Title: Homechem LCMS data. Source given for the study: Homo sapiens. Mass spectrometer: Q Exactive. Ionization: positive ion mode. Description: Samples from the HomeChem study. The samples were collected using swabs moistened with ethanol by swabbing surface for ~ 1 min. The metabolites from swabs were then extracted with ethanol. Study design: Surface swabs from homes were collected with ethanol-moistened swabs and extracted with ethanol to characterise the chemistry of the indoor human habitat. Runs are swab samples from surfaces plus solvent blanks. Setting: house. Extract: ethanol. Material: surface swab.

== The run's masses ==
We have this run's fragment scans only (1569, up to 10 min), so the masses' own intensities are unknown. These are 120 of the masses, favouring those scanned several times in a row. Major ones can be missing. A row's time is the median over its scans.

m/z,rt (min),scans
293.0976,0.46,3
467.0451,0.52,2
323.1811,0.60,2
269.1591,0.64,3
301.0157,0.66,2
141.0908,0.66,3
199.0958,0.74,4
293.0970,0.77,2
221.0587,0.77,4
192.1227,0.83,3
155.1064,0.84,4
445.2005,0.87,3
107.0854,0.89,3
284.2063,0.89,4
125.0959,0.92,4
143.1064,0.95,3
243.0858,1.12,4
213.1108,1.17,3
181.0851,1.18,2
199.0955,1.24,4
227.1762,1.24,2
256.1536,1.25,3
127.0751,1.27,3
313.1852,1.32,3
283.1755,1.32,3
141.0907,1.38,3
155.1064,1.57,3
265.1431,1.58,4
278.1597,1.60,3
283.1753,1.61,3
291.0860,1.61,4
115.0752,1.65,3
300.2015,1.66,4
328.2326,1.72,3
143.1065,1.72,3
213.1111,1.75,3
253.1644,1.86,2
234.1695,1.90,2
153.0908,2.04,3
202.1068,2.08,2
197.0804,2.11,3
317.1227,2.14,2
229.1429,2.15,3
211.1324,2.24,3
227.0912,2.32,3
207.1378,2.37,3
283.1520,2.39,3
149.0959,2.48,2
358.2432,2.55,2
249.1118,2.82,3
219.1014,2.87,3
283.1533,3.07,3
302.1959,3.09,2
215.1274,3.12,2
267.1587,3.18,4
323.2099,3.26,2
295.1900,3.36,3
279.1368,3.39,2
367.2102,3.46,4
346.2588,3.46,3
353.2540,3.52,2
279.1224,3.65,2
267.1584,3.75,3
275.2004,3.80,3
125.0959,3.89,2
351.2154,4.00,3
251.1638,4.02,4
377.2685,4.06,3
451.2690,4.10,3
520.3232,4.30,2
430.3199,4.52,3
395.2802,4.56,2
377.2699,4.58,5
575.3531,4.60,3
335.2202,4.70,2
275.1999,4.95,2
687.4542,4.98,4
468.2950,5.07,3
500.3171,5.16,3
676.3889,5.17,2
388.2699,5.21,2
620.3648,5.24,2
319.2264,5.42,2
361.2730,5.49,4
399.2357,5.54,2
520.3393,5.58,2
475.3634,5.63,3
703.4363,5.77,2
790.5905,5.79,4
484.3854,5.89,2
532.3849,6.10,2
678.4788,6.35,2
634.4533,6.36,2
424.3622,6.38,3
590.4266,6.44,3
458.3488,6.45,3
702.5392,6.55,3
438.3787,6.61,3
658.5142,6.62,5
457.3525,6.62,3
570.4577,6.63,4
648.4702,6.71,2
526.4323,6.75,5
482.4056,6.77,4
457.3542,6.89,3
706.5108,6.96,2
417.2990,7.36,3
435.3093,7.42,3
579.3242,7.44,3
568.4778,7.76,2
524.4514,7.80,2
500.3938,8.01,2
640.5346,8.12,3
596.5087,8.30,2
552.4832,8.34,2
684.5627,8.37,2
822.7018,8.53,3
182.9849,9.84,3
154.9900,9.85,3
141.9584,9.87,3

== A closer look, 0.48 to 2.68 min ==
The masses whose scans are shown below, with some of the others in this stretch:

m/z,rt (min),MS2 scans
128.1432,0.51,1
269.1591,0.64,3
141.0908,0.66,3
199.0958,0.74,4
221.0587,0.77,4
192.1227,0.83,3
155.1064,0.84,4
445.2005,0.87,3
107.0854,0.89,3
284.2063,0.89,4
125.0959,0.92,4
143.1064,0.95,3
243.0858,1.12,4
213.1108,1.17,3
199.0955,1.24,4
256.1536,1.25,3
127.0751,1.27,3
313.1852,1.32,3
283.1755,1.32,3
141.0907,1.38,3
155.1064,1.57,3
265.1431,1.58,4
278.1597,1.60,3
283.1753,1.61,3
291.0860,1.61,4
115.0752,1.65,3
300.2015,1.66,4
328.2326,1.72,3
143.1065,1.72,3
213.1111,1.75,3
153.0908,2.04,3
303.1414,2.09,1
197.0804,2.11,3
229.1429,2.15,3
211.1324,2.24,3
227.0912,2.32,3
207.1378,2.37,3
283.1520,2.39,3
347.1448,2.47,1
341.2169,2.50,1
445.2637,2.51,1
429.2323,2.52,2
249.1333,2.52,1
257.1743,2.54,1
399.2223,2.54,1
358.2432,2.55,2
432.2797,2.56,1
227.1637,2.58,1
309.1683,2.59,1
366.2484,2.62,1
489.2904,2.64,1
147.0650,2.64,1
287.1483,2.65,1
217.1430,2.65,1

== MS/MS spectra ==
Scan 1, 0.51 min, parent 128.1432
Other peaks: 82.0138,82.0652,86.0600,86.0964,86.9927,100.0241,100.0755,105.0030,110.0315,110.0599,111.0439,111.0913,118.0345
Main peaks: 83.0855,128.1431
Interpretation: C8H18N+; most likely C8H17N as [M+H]+. No structure assigned. Estimated probability 0.75. Class: Organonitrogen compounds.
Fragment ions: 83.0855: C6H11+ loss of C2H7N; 86.0964: C5H12N+ loss of C3H6; 128.1431: precursor

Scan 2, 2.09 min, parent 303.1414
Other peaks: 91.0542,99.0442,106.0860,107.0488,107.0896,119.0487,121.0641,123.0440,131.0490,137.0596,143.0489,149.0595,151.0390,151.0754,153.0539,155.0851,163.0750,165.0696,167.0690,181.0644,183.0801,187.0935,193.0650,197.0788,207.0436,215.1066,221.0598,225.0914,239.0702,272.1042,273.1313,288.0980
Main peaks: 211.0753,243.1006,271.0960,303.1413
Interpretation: Ion formula probably C12H24NaO7+. This ion alone may not settle the call.

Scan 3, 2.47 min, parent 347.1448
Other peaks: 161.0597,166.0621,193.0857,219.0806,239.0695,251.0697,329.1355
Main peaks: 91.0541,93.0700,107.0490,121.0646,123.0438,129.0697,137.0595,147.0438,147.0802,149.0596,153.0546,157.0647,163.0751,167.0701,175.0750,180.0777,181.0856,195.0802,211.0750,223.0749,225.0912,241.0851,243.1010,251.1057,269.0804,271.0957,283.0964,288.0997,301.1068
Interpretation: Low-mass fragments fit 153.0546 C8H9O3+, 129.0697 C10H9+, 123.0438 C7H7O2+, 121.0646 C8H9O+, 107.0490 C7H7O+, 93.0700 C7H9+, 91.0541 C7H7+.

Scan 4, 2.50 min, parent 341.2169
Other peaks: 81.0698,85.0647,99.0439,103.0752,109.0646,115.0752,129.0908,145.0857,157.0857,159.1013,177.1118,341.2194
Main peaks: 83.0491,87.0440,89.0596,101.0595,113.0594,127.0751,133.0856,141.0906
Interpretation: Tentatively COCCOCCOCCOCCOCCOCCOCCO (C15H32O8, [M+H]+). A better scan would help confirm this. Estimated probability 0.56.
Fragment ions: 81.0698: C6H9+; 83.0491: C5H7O+; 85.0647: C5H9O+; 87.0440: C4H7O2+; 89.0596: C4H9O2+; 99.0439: C5H7O2+; 101.0595: C5H9O2+; 113.0594: C6H9O2+; 115.0752: C6H11O2+; 127.0751: C7H11O2+; 129.0908: C7H13O2+; 133.0856: C6H13O3+; 141.0906: C8H13O2+; 159.1013: C8H15O3+; 341.2194: precursor
Candidates for C15H32O8 [M+H]+, with the chance of each: COCCOCCOCCOCCOCCOCCOCCO (0.56); not listed (0.44)

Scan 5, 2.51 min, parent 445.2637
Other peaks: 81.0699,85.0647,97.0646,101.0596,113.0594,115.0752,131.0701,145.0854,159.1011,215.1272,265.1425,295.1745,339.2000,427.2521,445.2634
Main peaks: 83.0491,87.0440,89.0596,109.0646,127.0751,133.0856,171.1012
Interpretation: C19H41O11+; most likely C19H40O11 as [M+H]+. No structure assigned. Estimated probability 0.81.
Fragment ions: 81.0699: C6H9+; 83.0491: C5H7O+; 87.0440: C4H7O2+; 89.0596: C4H9O2+; 109.0646: C7H9O+; 127.0751: C7H11O2+; 133.0856: C6H13O3+; 171.1012: C9H15O3+; 215.1272: C11H19O4+; 445.2634: precursor

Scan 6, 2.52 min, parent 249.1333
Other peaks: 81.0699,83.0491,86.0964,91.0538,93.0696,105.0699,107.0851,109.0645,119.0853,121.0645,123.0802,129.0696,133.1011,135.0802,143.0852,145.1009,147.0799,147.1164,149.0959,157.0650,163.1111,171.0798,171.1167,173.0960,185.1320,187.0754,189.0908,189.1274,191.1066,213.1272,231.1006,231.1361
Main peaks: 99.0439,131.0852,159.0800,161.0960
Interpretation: C11H21O6+; most likely C11H20O6 as [M+H]+. No structure assigned. Estimated probability 0.79.
Fragment ions: 83.0491: C5H7O+; 99.0439: C5H7O2+; 105.0699: C8H9+; 107.0851: C8H11+; 109.0645: C7H9O+; 119.0853: C9H11+; 121.0645: C8H9O+; 123.0802: C8H11O+; 129.0696: C10H9+; 131.0852: C10H11+; 149.0959: C10H13O+; 159.0800: C11H11O+
Candidates for C11H20O6 [M+H]+, with the chance of each: 2-[2-[2-(2-hydroxyethoxy)ethoxy]ethoxy]ethyl prop-2-enoate, C=CC(=O)OCCOCCOCCOCCO (0.44); 2-[2-(2-hydroxyethoxy)ethoxy]ethyl 4-oxopentanoate, CC(=O)CCC(=O)OCCOCCOCCO (0.03); not listed (0.53)

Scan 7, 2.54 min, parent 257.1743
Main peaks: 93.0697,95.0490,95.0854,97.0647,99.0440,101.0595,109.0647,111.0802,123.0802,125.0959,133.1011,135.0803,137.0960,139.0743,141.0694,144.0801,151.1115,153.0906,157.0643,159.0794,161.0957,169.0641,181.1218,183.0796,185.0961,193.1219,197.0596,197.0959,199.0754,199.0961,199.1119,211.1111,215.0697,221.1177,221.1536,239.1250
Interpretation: Composition C14H25O4+; not identified further. A better scan would help confirm this. Estimated probability 0.92.
Fragment ions: 93.0697: C7H9+; 95.0490: C6H7O+; 95.0854: C7H11+; 97.0647: C6H9O+; 99.0440: C5H7O2+; 101.0595: C5H9O2+; 109.0647: C7H9O+; 111.0802: C7H11O+; 123.0802: C8H11O+; 125.0959: C8H13O+; 133.1011: C10H13+; 135.0803: C9H11O+; 137.0960: C9H13O+; 139.0743: C8H11O2+; 141.0694: C11H9+; 151.1115: C10H15O+; 153.0906: C9H13O2+; 159.0794: C11H11O+; 161.0957: C11H13O+; 181.1218: C11H17O2+ loss of C3H8O2; 193.1219: C12H17O2+; 199.0961: C10H15O4+ loss of C4H10; 221.1536: C14H21O2+ loss of 2 H2O

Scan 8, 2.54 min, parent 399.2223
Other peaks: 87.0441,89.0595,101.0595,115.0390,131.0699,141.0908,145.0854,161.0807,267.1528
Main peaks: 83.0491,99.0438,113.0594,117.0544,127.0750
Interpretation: Ion formula probably C17H35O10+. This ion alone may not settle the call. Estimated probability 0.58.
Fragment ions: 83.0491: C5H7O+; 87.0441: C4H7O2+; 89.0595: C4H9O2+; 99.0438: C5H7O2+; 101.0595: C5H9O2+; 113.0594: C6H9O2+; 117.0544: C5H9O3+; 127.0750: C7H11O2+; 131.0699: C6H11O3+; 161.0807: C7H13O4+

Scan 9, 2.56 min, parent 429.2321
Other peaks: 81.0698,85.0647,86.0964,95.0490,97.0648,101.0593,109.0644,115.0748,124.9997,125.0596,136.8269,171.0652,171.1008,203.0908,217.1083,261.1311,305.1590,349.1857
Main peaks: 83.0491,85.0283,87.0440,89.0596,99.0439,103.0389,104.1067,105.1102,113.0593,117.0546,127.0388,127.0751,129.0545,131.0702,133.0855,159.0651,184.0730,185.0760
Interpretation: Low-mass fragments fit 159.0651 C7H11O4+, 133.0855 C6H13O3+, 131.0702 C6H11O3+, 129.0545 C6H9O3+, 127.0751 C7H11O2+, 127.0388 C6H7O3+, 117.0546 C5H9O3+, 113.0593 C6H9O2+, 109.0644 C7H9O+, 104.1067 C5H14NO+, 103.0389 C4H7O3+, 101.0593 C5H9O2+, 99.0439 C5H7O2+, 97.0648 C6H9O+, 89.0596 C4H9O2+, 87.0440 C4H7O2+, 86.0964 C5H12N+, 85.0647 C5H9O+, 85.0283 C4H5O2+, 83.0491 C5H7O+. Commonly read as 133.0855 (polyethylene glycol unit), 104.1067 (choline), 89.0596 (polyethylene glycol unit), though other structures fit.

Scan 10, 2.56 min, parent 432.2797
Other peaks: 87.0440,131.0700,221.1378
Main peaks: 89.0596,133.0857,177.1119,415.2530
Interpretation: Likely Nonaethylene glycol, OCCOCCOCCOCCOCCOCCOCCOCCOCCO (C18H38O10, [M+NH4]+). Estimated probability 0.88.
Fragment ions: 87.0440: C4H7O2+; 89.0596: C4H9O2+ from *CCOCCO; 133.0857: C6H13O3+ from *CCOCCOCCO; 177.1119: C8H17O4+ from *CCOCCOCCOCCO; 415.2530: C18H39O10+ loss of NH3
Candidates for C18H38O10 [M+NH4]+, with the chance of each: Nonaethylene glycol, OCCOCCOCCOCCOCCOCCOCCOCCOCCO (0.88); not listed (0.12)

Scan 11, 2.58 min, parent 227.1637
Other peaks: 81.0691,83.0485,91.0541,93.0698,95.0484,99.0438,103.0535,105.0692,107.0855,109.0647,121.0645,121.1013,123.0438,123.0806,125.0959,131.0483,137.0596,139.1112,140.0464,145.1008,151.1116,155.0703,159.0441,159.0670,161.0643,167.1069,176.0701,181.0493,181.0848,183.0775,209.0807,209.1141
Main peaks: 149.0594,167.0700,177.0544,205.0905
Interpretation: Composition C13H23O3+; not identified further. A better scan would help confirm this. Some main peaks are unassigned, so the spectrum may be mixed.

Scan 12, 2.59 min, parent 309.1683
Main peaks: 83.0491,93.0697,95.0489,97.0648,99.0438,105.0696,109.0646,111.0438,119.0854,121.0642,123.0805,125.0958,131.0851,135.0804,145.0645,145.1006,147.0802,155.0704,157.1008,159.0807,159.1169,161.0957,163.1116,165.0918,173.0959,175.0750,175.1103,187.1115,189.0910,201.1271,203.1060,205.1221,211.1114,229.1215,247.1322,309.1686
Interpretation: C17H25O5+; most likely C17H24O5 as [M+H]+. No structure assigned. Estimated probability 0.79.
Fragment ions: 83.0491: C5H7O+; 93.0697: C7H9+; 95.0489: C6H7O+; 97.0648: C6H9O+; 99.0438: C5H7O2+; 105.0696: C8H9+; 109.0646: C7H9O+; 111.0438: C6H7O2+; 119.0854: C9H11+; 121.0642: C8H9O+; 123.0805: C8H11O+; 125.0958: C8H13O+; 131.0851: C10H11+; 135.0804: C9H11O+; 145.0645: C10H9O+; 145.1006: C11H13+; 147.0802: C10H11O+; 155.0704: C8H11O3+; 157.1008: C12H13+; 159.0807: C11H11O+; 159.1169: C12H15+; 161.0957: C11H13O+; 163.1116: C11H15O+; 173.0959: C12H13O+; 175.0750: C11H11O2+; 187.1115: C13H15O+; 189.0910: C12H13O2+; 201.1271: C14H17O+; 203.1060: C13H15O2+; 205.1221: C13H17O2+; 211.1114: C15H15O+; 229.1215: C15H17O2+; 247.1322: C15H19O3+ loss of C2H6O2; 309.1686: precursor

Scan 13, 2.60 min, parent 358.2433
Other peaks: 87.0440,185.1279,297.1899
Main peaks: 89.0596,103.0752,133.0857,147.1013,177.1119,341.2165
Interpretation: Elutes with scan 4, and the two masses fit one molecule, C15H32O8, as [M+H]+ there and [M+NH4]+ here. Likely COCCOCCOCCOCCOCCOCCOCCO (C15H32O8, [M+NH4]+). Estimated probability 0.76.
Fragment ions: 89.0596: C4H9O2+; 103.0752: C5H11O2+ from *CCOCCOC; 133.0857: C6H13O3+; 147.1013: C7H15O3+ from *CCOCCOCCOC; 177.1119: C8H17O4+; 341.2165: C15H33O8+ loss of NH3
Candidates for C15H32O8 [M+NH4]+, with the chance of each: COCCOCCOCCOCCOCCOCCOCCO (0.76); not listed (0.24)

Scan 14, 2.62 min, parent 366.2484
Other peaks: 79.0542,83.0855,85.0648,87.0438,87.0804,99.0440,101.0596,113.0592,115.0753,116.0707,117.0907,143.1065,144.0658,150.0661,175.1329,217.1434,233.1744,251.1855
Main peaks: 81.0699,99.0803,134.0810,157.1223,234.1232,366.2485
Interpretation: Ion formula probably C17H36NO7+. The call may need more than this one scan. Estimated probability 0.58.
Fragment ions: 81.0699: C6H9+; 83.0855: C6H11+; 85.0648: C5H9O+; 87.0438: C4H7O2+; 99.0440: C5H7O2+; 99.0803: C6H11O+; 101.0596: C5H9O2+; 143.1065: C8H15O2+; 157.1223: C9H17O2+; 175.1329: C9H19O3+; 217.1434: C11H21O4+; 233.1744: C12H25O4+; 251.1855: C12H27O5+; 366.2485: precursor

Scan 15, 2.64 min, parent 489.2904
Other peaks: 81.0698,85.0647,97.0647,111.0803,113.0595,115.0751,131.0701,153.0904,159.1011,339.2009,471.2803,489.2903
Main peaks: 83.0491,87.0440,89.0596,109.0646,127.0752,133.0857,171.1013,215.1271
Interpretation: Ion formula probably C21H45O12+. Estimated probability 0.89.
Fragment ions: 81.0698: C6H9+; 83.0491: C5H7O+; 87.0440: C4H7O2+; 89.0596: C4H9O2+; 97.0647: C6H9O+; 109.0646: C7H9O+; 127.0752: C7H11O2+; 133.0857: C6H13O3+; 171.1013: C9H15O3+; 215.1271: C11H19O4+; 489.2903: precursor

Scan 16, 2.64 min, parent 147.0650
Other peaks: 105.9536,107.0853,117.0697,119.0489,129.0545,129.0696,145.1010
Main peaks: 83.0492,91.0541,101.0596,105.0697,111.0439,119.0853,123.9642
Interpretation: C6H11O4+; most likely C6H10O4 as [M+H]+. No structure assigned.

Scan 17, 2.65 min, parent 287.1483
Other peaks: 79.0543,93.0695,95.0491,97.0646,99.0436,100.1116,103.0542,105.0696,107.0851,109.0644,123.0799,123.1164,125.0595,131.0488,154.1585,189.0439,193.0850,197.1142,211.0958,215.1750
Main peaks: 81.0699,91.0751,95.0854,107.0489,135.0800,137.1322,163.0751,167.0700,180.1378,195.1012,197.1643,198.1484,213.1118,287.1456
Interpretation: Tentatively COc1cc(CCCO)cc(OC)c1OC(CO)CO (C14H22O6, [M+H]+). A better scan would help confirm this. Estimated probability 0.61.
Fragment ions: 81.0699: C6H9+; 91.0751: C4H11O2+; 95.0854: C7H11+; 99.0436: C5H7O2+; 107.0489: C7H7O+; 135.0800: C9H11O+; 137.1322: C10H17+; 167.0700: C9H11O3+; 193.0850: C11H13O3+; 195.1012: C11H15O3+ loss of C3H8O3; 211.0958: C11H15O4+ loss of C3H8O2; 213.1118: C11H17O4+ loss of C3H6O2; 287.1456: precursor
Candidates for C14H22O6 [M+H]+, with the chance of each: COc1cc(CCCO)cc(OC)c1OC(CO)CO (0.61); not listed (0.39)

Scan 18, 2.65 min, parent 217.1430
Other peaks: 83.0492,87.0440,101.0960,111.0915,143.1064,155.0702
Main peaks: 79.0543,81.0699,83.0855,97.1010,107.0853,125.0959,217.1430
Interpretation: A weak lead: MG 8:0;O, C11H22O5, [M+H-H2O]+. Estimated probability 0.70.
Fragment ions: 79.0543: C6H7+; 81.0699: C6H9+; 83.0492: C5H7O+; 83.0855: C6H11+; 97.1010: C7H13+; 107.0853: C8H11+; 125.0959: C8H13O+ loss of C3H8O3; 143.1064: C8H15O2+ loss of C3H6O2; 217.1430: precursor

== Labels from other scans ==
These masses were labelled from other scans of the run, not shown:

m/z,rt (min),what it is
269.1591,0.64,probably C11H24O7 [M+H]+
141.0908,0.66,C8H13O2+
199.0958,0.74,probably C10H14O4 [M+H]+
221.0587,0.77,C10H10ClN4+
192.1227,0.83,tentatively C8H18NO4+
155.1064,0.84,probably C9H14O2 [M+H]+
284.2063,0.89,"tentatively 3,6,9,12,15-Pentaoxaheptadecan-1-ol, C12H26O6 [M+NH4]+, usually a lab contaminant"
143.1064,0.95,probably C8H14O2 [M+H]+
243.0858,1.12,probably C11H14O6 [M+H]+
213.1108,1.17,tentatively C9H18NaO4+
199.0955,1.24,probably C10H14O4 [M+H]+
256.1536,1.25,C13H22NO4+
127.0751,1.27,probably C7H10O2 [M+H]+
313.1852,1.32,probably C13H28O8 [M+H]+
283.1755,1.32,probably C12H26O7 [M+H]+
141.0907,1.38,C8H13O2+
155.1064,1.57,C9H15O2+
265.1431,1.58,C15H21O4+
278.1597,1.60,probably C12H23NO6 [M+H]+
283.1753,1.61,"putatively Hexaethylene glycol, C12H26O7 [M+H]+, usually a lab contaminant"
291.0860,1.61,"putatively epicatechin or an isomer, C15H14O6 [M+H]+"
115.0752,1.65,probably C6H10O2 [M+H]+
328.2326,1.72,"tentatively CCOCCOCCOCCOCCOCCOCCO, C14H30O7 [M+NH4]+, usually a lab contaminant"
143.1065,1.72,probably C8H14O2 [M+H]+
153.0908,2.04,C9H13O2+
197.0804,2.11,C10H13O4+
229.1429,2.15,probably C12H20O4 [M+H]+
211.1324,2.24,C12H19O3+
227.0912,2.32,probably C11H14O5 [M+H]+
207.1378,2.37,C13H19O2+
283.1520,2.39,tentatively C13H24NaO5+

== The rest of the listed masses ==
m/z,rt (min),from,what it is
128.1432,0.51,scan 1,probably C8H17N [M+H]+
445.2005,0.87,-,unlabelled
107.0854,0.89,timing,probably [M+H-2H2O]+ of the molecule that gives 143.1064 (C8H14O2)
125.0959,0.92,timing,probably [M+H-H2O]+ of the molecule that gives 143.1064 (C8H14O2)
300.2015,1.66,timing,"probably [M+NH4]+ of the molecule that gives 283.1753 (putatively Hexaethylene glycol), usually a lab contaminant"
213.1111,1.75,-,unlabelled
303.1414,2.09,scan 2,tentatively C12H24NaO7+
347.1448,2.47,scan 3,unlabelled
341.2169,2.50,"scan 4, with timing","probably [M+H]+ of the molecule that gives 358.2432 (likely COCCOCCOCCOCCOCCOCCOCCO), usually a lab contaminant"
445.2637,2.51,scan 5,probably C19H40O11 [M+H]+
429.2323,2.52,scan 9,unlabelled
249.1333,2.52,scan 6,probably C11H20O6 [M+H]+
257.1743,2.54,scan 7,probably C14H25O4+
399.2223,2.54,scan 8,tentatively C17H35O10+
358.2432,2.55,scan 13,"likely COCCOCCOCCOCCOCCOCCOCCO, C15H32O8 [M+NH4]+, usually a lab contaminant"
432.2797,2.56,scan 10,"likely Nonaethylene glycol, C18H38O10 [M+NH4]+, usually a lab contaminant"
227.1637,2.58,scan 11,probably C13H23O3+ (the spectrum may be mixed)
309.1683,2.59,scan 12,probably C17H24O5 [M+H]+
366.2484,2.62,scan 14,tentatively C17H36NO7+
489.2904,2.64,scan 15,tentatively C21H45O12+
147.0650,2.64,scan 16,probably C6H10O4 [M+H]+
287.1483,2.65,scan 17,"tentatively COc1cc(CCCO)cc(OC)c1OC(CO)CO, C14H22O6 [M+H]+"
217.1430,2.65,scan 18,"tentatively MG 8:0;O, C11H22O5 [M+H-H2O]+"

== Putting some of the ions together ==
- At 0.95 min, 3 masses probably come from one molecule, C8H14O2: 143.1064 [M+H]+, 125.0959 [M+H-H2O]+ and 107.0854 [M+H-2H2O]+.
- At 1.61 min, 2 masses probably come from one molecule, putatively Hexaethylene glycol (C12H26O7), usually a lab contaminant: 283.1753 [M+H]+ and 300.2015 [M+NH4]+.
- At 2.55 min, 2 masses probably come from one molecule, likely COCCOCCOCCOCCOCCOCCOCCO (C15H32O8), usually a lab contaminant: 358.2432 [M+NH4]+ and 341.2169 [M+H]+.